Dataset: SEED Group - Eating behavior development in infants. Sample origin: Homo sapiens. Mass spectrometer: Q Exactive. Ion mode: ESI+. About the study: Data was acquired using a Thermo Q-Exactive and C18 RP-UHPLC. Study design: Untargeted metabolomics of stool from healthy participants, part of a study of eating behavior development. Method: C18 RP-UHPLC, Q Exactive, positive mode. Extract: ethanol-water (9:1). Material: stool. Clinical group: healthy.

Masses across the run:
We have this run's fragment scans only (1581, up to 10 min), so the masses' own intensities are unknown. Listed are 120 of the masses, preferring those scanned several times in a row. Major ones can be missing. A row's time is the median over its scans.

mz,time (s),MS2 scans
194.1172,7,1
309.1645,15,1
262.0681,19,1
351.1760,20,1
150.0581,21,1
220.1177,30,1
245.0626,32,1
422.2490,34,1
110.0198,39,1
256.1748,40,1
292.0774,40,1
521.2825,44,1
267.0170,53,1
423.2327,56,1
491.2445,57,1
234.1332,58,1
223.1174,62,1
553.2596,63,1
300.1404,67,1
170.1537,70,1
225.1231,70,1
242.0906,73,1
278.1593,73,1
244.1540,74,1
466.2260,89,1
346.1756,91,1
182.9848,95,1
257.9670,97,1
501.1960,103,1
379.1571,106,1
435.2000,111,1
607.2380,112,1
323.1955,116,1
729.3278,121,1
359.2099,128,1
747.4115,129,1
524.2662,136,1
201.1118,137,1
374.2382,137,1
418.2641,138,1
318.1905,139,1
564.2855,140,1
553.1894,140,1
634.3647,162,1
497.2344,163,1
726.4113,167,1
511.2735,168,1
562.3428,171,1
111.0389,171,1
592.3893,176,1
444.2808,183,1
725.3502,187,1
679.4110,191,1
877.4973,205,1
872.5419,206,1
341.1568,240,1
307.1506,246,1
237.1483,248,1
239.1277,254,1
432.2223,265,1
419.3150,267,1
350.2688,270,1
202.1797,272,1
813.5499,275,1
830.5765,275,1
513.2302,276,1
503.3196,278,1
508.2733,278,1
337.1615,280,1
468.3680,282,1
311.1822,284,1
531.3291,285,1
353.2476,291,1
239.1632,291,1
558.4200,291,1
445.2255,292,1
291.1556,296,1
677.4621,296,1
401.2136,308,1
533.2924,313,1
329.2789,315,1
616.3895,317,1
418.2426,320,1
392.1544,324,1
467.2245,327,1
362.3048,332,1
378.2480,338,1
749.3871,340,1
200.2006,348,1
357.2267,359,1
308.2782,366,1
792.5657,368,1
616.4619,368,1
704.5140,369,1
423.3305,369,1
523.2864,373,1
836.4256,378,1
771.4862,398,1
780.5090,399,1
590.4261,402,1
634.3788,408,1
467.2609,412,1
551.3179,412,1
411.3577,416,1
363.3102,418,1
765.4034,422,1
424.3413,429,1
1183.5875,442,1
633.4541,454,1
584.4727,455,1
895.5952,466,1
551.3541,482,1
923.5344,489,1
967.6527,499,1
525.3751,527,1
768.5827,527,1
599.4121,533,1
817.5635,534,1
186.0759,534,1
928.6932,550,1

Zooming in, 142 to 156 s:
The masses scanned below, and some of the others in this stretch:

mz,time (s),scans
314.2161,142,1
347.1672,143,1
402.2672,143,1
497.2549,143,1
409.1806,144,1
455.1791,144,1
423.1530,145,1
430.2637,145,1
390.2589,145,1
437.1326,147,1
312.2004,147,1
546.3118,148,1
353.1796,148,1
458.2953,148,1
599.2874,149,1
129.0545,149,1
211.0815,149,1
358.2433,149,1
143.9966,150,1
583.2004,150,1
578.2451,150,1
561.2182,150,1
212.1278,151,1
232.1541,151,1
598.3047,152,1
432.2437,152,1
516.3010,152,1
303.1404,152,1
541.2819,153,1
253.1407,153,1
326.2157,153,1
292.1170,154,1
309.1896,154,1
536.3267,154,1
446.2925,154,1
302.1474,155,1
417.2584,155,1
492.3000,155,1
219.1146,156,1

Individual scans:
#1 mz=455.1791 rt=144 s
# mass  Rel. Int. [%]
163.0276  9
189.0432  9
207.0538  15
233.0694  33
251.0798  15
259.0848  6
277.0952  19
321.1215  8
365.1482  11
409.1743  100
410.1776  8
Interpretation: Likely metal adduct ion.

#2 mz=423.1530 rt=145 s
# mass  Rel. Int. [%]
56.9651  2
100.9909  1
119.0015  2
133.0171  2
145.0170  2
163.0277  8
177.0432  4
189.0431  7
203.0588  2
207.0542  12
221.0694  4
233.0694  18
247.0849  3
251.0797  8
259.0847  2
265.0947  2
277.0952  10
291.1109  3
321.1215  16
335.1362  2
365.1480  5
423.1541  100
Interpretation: Likely metal adduct ion.

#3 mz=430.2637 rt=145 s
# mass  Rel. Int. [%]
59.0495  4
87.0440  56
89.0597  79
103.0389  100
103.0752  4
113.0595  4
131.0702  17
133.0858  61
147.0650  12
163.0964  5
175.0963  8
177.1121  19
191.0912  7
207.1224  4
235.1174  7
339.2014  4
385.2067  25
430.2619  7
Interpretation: [M+NH4]+ of C18H36O10; best candidate, uncertain: CCOC(=O)COCCOCCOCCOCCOCCOCCOCCO.
Structure candidates for C18H36O10 [M+NH4]+, most likely first: CCOC(=O)COCCOCCOCCOCCOCCOCCOCCO: 0.68; COC(=O)CCOCCOCCOCCOCCOCCOCCOCCO: 0.05; not listed: 0.27
Assigned peaks: m/z 59.0495 C3H7O+; m/z 87.0440 C4H7O2+; m/z 89.0597 C4H9O2+; m/z 103.0389 C4H7O3+; m/z 103.0752 C5H11O2+; m/z 113.0595 C6H9O2+; m/z 131.0702 C6H11O3+; m/z 147.0650 C6H11O4+; m/z 163.0964 C7H15O4+; m/z 175.0963 C8H15O4+; m/z 177.1121 C8H17O4+; m/z 191.0912 C8H15O5+; m/z 207.1224 C9H19O5+; m/z 235.1174 C10H19O6+; m/z 339.2014 C15H31O8+ (C3H9NO2 lost); m/z 385.2067 C16H33O10+ (C2H7N lost); m/z 430.2619 C18H40NO10+ precursor

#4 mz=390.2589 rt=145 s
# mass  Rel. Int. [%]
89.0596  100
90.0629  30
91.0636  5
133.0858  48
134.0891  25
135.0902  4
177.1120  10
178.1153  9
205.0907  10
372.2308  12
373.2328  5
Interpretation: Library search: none. Formula: undetermined. Low-mass fragments fit 89.0596 C4H9O2+.

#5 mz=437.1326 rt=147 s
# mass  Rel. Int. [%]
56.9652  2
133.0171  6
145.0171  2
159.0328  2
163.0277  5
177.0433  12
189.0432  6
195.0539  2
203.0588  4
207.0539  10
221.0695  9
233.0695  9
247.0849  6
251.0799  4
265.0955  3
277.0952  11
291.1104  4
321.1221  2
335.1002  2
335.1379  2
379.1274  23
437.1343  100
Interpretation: Likely metal adduct ion.

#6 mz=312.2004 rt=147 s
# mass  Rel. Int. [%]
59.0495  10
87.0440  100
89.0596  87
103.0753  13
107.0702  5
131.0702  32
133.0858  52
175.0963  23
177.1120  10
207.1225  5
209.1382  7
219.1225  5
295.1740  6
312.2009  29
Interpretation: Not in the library, but it fragments like Hexaethylene glycol (OCCOCCOCCOCCOCCOCCO) offset by +29.0265 = +CH3N. So [M+H]+ of C13H29NO7. Treat the relationship as a lead only.
Assigned peaks: m/z 59.0495 C3H7O+; m/z 87.0440 C4H7O2+; m/z 89.0596 C4H9O2+; m/z 103.0753 C5H11O2+; m/z 131.0702 C6H11O3+; m/z 177.1120 C8H17O4+ (C5H13NO3 lost); m/z 312.2009 C13H30NO7+ precursor

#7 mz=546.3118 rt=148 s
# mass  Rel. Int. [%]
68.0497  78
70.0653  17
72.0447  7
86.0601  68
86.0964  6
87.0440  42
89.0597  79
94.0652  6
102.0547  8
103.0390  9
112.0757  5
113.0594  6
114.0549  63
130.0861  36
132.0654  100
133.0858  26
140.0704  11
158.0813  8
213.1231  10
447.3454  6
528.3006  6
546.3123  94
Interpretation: Tentative composition C24H44N5O9+. This spectrum alone may not be enough to confirm it.
Assigned peaks: m/z 68.0497 C4H6N+; m/z 70.0653 C4H8N+; m/z 72.0447 C3H6NO+; m/z 86.0601 C4H8NO+; m/z 86.0964 C5H12N+; m/z 87.0440 C4H7O2+; m/z 89.0597 C4H9O2+; m/z 94.0652 C6H8N+; m/z 102.0547 C4H8NO2+; m/z 103.0390 C4H7O3+; m/z 112.0757 C6H10NO+; m/z 113.0594 C6H9O2+; m/z 114.0549 C5H8NO2+; m/z 130.0861 C6H12NO2+; m/z 132.0654 C5H10NO3+; m/z 140.0704 C7H10NO2+; m/z 158.0813 C7H12NO3+; m/z 213.1231 C10H17N2O3+; m/z 528.3006 C24H42N5O8+ (H2O lost); m/z 546.3123 C24H44N5O9+ precursor

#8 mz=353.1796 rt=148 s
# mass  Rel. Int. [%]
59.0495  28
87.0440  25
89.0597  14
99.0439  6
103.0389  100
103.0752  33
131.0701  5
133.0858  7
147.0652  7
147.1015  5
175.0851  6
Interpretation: Ion C15H29O9+, likely [M+H]+ of C15H28O9; structure open.
Structure candidates for C15H28O9 [M+H]+, most likely first: O=C1COCCOCCOCCOCCOCCOCCOCO1 (in silico): 0.15; not listed: 0.85
Assigned peaks: m/z 59.0495 C3H7O+; m/z 87.0440 C4H7O2+; m/z 89.0597 C4H9O2+; m/z 99.0439 C5H7O2+; m/z 103.0389 C4H7O3+; m/z 103.0752 C5H11O2+; m/z 131.0701 C6H11O3+; m/z 147.0652 C6H11O4+; m/z 147.1015 C7H15O3+

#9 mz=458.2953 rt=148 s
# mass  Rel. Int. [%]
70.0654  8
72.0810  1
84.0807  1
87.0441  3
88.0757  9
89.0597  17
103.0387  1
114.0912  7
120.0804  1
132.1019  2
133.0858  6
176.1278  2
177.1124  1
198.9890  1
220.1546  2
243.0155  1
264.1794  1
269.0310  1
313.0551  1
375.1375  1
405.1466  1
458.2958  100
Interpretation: Tentative composition C20H44NO10+.
Structure candidates for C20H43NO10 [M+H]+, most likely first: NCCOCCOCCOCCOCCOCCOCCOCCOCCOCCO: 0.11; OCCOCCOCCOCCNCCOCCOCCOCCOCCOCCO: 0.07; not listed: 0.82
Assigned peaks: m/z 70.0654 C4H8N+; m/z 72.0810 C4H10N+; m/z 84.0807 C5H10N+; m/z 87.0441 C4H7O2+; m/z 88.0757 C4H10NO+; m/z 89.0597 C4H9O2+; m/z 103.0387 C4H7O3+; m/z 114.0912 C6H12NO+; m/z 120.0804 C8H10N+; m/z 132.1019 C6H14NO2+; m/z 176.1278 C8H18NO3+; m/z 177.1124 C8H17O4+; m/z 220.1546 C10H22NO4+; m/z 264.1794 C12H26NO5+ (C8H18O5 lost); m/z 458.2958 C20H44NO10+ precursor

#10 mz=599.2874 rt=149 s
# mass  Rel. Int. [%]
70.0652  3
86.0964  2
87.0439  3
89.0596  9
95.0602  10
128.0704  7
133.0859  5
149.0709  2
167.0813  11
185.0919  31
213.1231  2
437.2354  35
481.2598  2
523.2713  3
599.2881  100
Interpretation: Composition C24H48NaO15+; not identified further. Another ion of the same compound would help confirm this.

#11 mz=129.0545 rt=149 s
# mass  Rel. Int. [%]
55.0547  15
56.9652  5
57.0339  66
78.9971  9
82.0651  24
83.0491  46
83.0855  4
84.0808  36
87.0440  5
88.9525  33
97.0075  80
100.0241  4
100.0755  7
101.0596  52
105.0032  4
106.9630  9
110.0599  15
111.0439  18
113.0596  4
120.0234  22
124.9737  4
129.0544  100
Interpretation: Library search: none. Formula: undetermined. Neutral losses: H2O to 111.0439, CO to 101.0596, CH2O2 to 83.0491, C2H2O3 to 55.0547. Low-mass fragments fit 111.0439 C6H7O2+, 101.0596 C5H9O2+, 87.0440 C4H7O2+, 83.0491 C5H7O+, 57.0339 C3H5O+, 55.0547 C4H7+.

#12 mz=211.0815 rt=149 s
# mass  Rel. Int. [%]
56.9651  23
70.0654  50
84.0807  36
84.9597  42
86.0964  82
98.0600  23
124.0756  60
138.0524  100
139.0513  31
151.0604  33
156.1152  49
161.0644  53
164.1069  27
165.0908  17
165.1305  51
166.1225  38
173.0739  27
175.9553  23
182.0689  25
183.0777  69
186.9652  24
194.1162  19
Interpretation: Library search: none. Formula: undetermined. Neutral losses: C2H4O2 to 151.0604. Low-mass fragments fit 98.0600 C5H8NO+, 84.0807 C5H10N+, 70.0654 C4H8N+.

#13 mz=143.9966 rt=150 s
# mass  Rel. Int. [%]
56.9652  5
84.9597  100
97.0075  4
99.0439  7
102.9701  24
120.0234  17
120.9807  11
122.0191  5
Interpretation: Likely inorganic or metal-containing ion.

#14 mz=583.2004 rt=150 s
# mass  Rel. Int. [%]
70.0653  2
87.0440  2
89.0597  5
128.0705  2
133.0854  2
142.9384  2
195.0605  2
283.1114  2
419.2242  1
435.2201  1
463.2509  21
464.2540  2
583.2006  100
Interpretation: Tentative composition C23H36KN4O11+. Another ion of the same compound would help confirm this.

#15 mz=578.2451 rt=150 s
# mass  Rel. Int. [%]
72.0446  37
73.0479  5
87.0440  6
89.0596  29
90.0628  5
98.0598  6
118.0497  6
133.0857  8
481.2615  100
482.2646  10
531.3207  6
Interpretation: Tentative composition C20H45NNaO14S+. Another ion of the same compound would help confirm this.
Assigned peaks: m/z 72.0446 C3H6NO+; m/z 87.0440 C4H7O2+; m/z 89.0596 C4H9O2+; m/z 98.0598 C5H8NO+; m/z 118.0497 C4H8NO3+; m/z 481.2615 C20H42NaO11+ (H3NO3S lost)

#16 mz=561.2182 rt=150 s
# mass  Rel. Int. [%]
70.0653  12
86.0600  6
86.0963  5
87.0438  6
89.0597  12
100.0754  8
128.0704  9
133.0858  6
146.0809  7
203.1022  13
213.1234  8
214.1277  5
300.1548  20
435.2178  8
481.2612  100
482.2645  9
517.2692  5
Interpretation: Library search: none. Formula: undetermined. Neutral losses: SO3 to 481.2612. Low-mass fragments fit 146.0809 C6H12NO3+, 128.0704 C6H10NO2+, 100.0754 C5H10NO+, 89.0597 C4H9O2+, 87.0438 C4H7O2+, 86.0600 C4H8NO+, 70.0653 C4H8N+.

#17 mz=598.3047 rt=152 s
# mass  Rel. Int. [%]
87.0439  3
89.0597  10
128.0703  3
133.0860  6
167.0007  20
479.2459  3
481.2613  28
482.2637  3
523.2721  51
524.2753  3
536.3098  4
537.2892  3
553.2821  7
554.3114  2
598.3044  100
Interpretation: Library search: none. Formula: undetermined. Neutral losses: CH3NO to 553.2821, C2H5NO2 to 523.2721. Low-mass fragments fit 128.0703 C6H10NO2+, 89.0597 C4H9O2+.

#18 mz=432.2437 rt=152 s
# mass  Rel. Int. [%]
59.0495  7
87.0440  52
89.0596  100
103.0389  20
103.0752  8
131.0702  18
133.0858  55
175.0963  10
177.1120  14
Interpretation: Tentative composition C17H38NO11+.
Structure candidates for C17H34O11 [M+NH4]+, most likely first: O=C(O)OCCOCCOCCOCCOCCOCCOCCOCCO: 0.49; not listed: 0.51
Assigned peaks: m/z 59.0495 C3H7O+; m/z 87.0440 C4H7O2+; m/z 89.0596 C4H9O2+; m/z 103.0389 C4H7O3+; m/z 103.0752 C5H11O2+; m/z 131.0702 C6H11O3+; m/z 175.0963 C8H15O4+; m/z 177.1120 C8H17O4+

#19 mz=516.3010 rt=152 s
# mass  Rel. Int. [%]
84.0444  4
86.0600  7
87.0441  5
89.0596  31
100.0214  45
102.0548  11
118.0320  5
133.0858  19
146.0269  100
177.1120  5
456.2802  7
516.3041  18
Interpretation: Tentative composition C23H42N5O8+. This scan alone may not settle the call. Much of the strong signal is not assigned to this ion.

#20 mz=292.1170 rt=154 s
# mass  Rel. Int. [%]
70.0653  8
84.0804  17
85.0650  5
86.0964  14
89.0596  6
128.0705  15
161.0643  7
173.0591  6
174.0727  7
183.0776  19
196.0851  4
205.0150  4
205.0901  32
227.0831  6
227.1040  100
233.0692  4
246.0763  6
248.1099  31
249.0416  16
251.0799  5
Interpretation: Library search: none. Formula: undetermined. Low-mass fragments fit 128.0705 C6H10NO2+, 89.0596 C4H9O2+, 86.0964 C5H12N+, 85.0650 C5H9O+, 84.0804 C5H10N+, 70.0653 C4H8N+.

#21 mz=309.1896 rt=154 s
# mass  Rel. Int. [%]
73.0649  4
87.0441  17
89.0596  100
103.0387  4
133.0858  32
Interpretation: Ion C14H29O7+, likely [M+H]+ of C14H28O7; structure open.
Structure candidates, most likely first: 21-Crown-7, C1COCCOCCOCCOCCOCCOCCO1 as [M+H]+: 0.41; heptaethylene glycol, OCCOCCOCCOCCOCCOCCOCCO as [M+H-H2O]+: 0.40; not listed: 0.19
Assigned peaks: m/z 73.0649 C4H9O+; m/z 87.0441 C4H7O2+; m/z 89.0596 C4H9O2+; m/z 103.0387 C4H7O3+

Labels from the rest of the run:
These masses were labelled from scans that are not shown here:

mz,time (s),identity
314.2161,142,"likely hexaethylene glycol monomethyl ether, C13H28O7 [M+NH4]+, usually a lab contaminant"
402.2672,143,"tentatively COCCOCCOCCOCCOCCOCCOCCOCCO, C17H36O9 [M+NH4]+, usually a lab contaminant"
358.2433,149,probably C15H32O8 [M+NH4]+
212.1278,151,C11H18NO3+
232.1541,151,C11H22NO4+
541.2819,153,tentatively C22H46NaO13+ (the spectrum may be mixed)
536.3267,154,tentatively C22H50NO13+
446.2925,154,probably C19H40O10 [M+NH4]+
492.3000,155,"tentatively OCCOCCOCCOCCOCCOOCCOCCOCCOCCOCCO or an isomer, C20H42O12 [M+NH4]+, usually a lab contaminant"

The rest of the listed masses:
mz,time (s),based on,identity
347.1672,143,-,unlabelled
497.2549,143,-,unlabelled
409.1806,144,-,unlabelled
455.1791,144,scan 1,probably a metal adduct ion
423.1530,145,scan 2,probably a metal adduct ion
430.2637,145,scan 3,"tentatively CCOC(=O)COCCOCCOCCOCCOCCOCCOCCO, C18H36O10 [M+NH4]+, usually a lab contaminant"
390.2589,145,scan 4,unlabelled
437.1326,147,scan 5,probably a metal adduct ion
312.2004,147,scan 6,probably C13H29NO7 [M+H]+
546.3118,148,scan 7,tentatively C24H44N5O9+
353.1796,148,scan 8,probably C15H28O9 [M+H]+
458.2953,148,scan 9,tentatively C20H44NO10+
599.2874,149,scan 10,probably C24H48NaO15+
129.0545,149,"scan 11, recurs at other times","unlabelled (perhaps background, or a peak's tail)"
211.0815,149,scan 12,unlabelled
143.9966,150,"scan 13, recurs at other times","probably an inorganic or metal-containing ion (perhaps background, or a peak's tail)"
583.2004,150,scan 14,tentatively C23H36KN4O11+
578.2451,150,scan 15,tentatively C20H45NNaO14S+
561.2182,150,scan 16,unlabelled
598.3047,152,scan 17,unlabelled
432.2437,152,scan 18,tentatively C17H38NO11+
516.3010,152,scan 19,tentatively C23H42N5O8+ (the spectrum may be mixed)
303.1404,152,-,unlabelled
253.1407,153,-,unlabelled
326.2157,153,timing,probably [M+NH4]+ of the molecule that gives 309.1896 (C14H28O7)
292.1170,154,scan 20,unlabelled
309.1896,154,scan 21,probably C14H28O7 [M+H]+
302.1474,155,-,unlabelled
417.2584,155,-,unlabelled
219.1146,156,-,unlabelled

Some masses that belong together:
- At 154 s, 2 masses probably come from one molecule, C14H28O7: 309.1896 [M+H]+ and 326.2157 [M+NH4]+.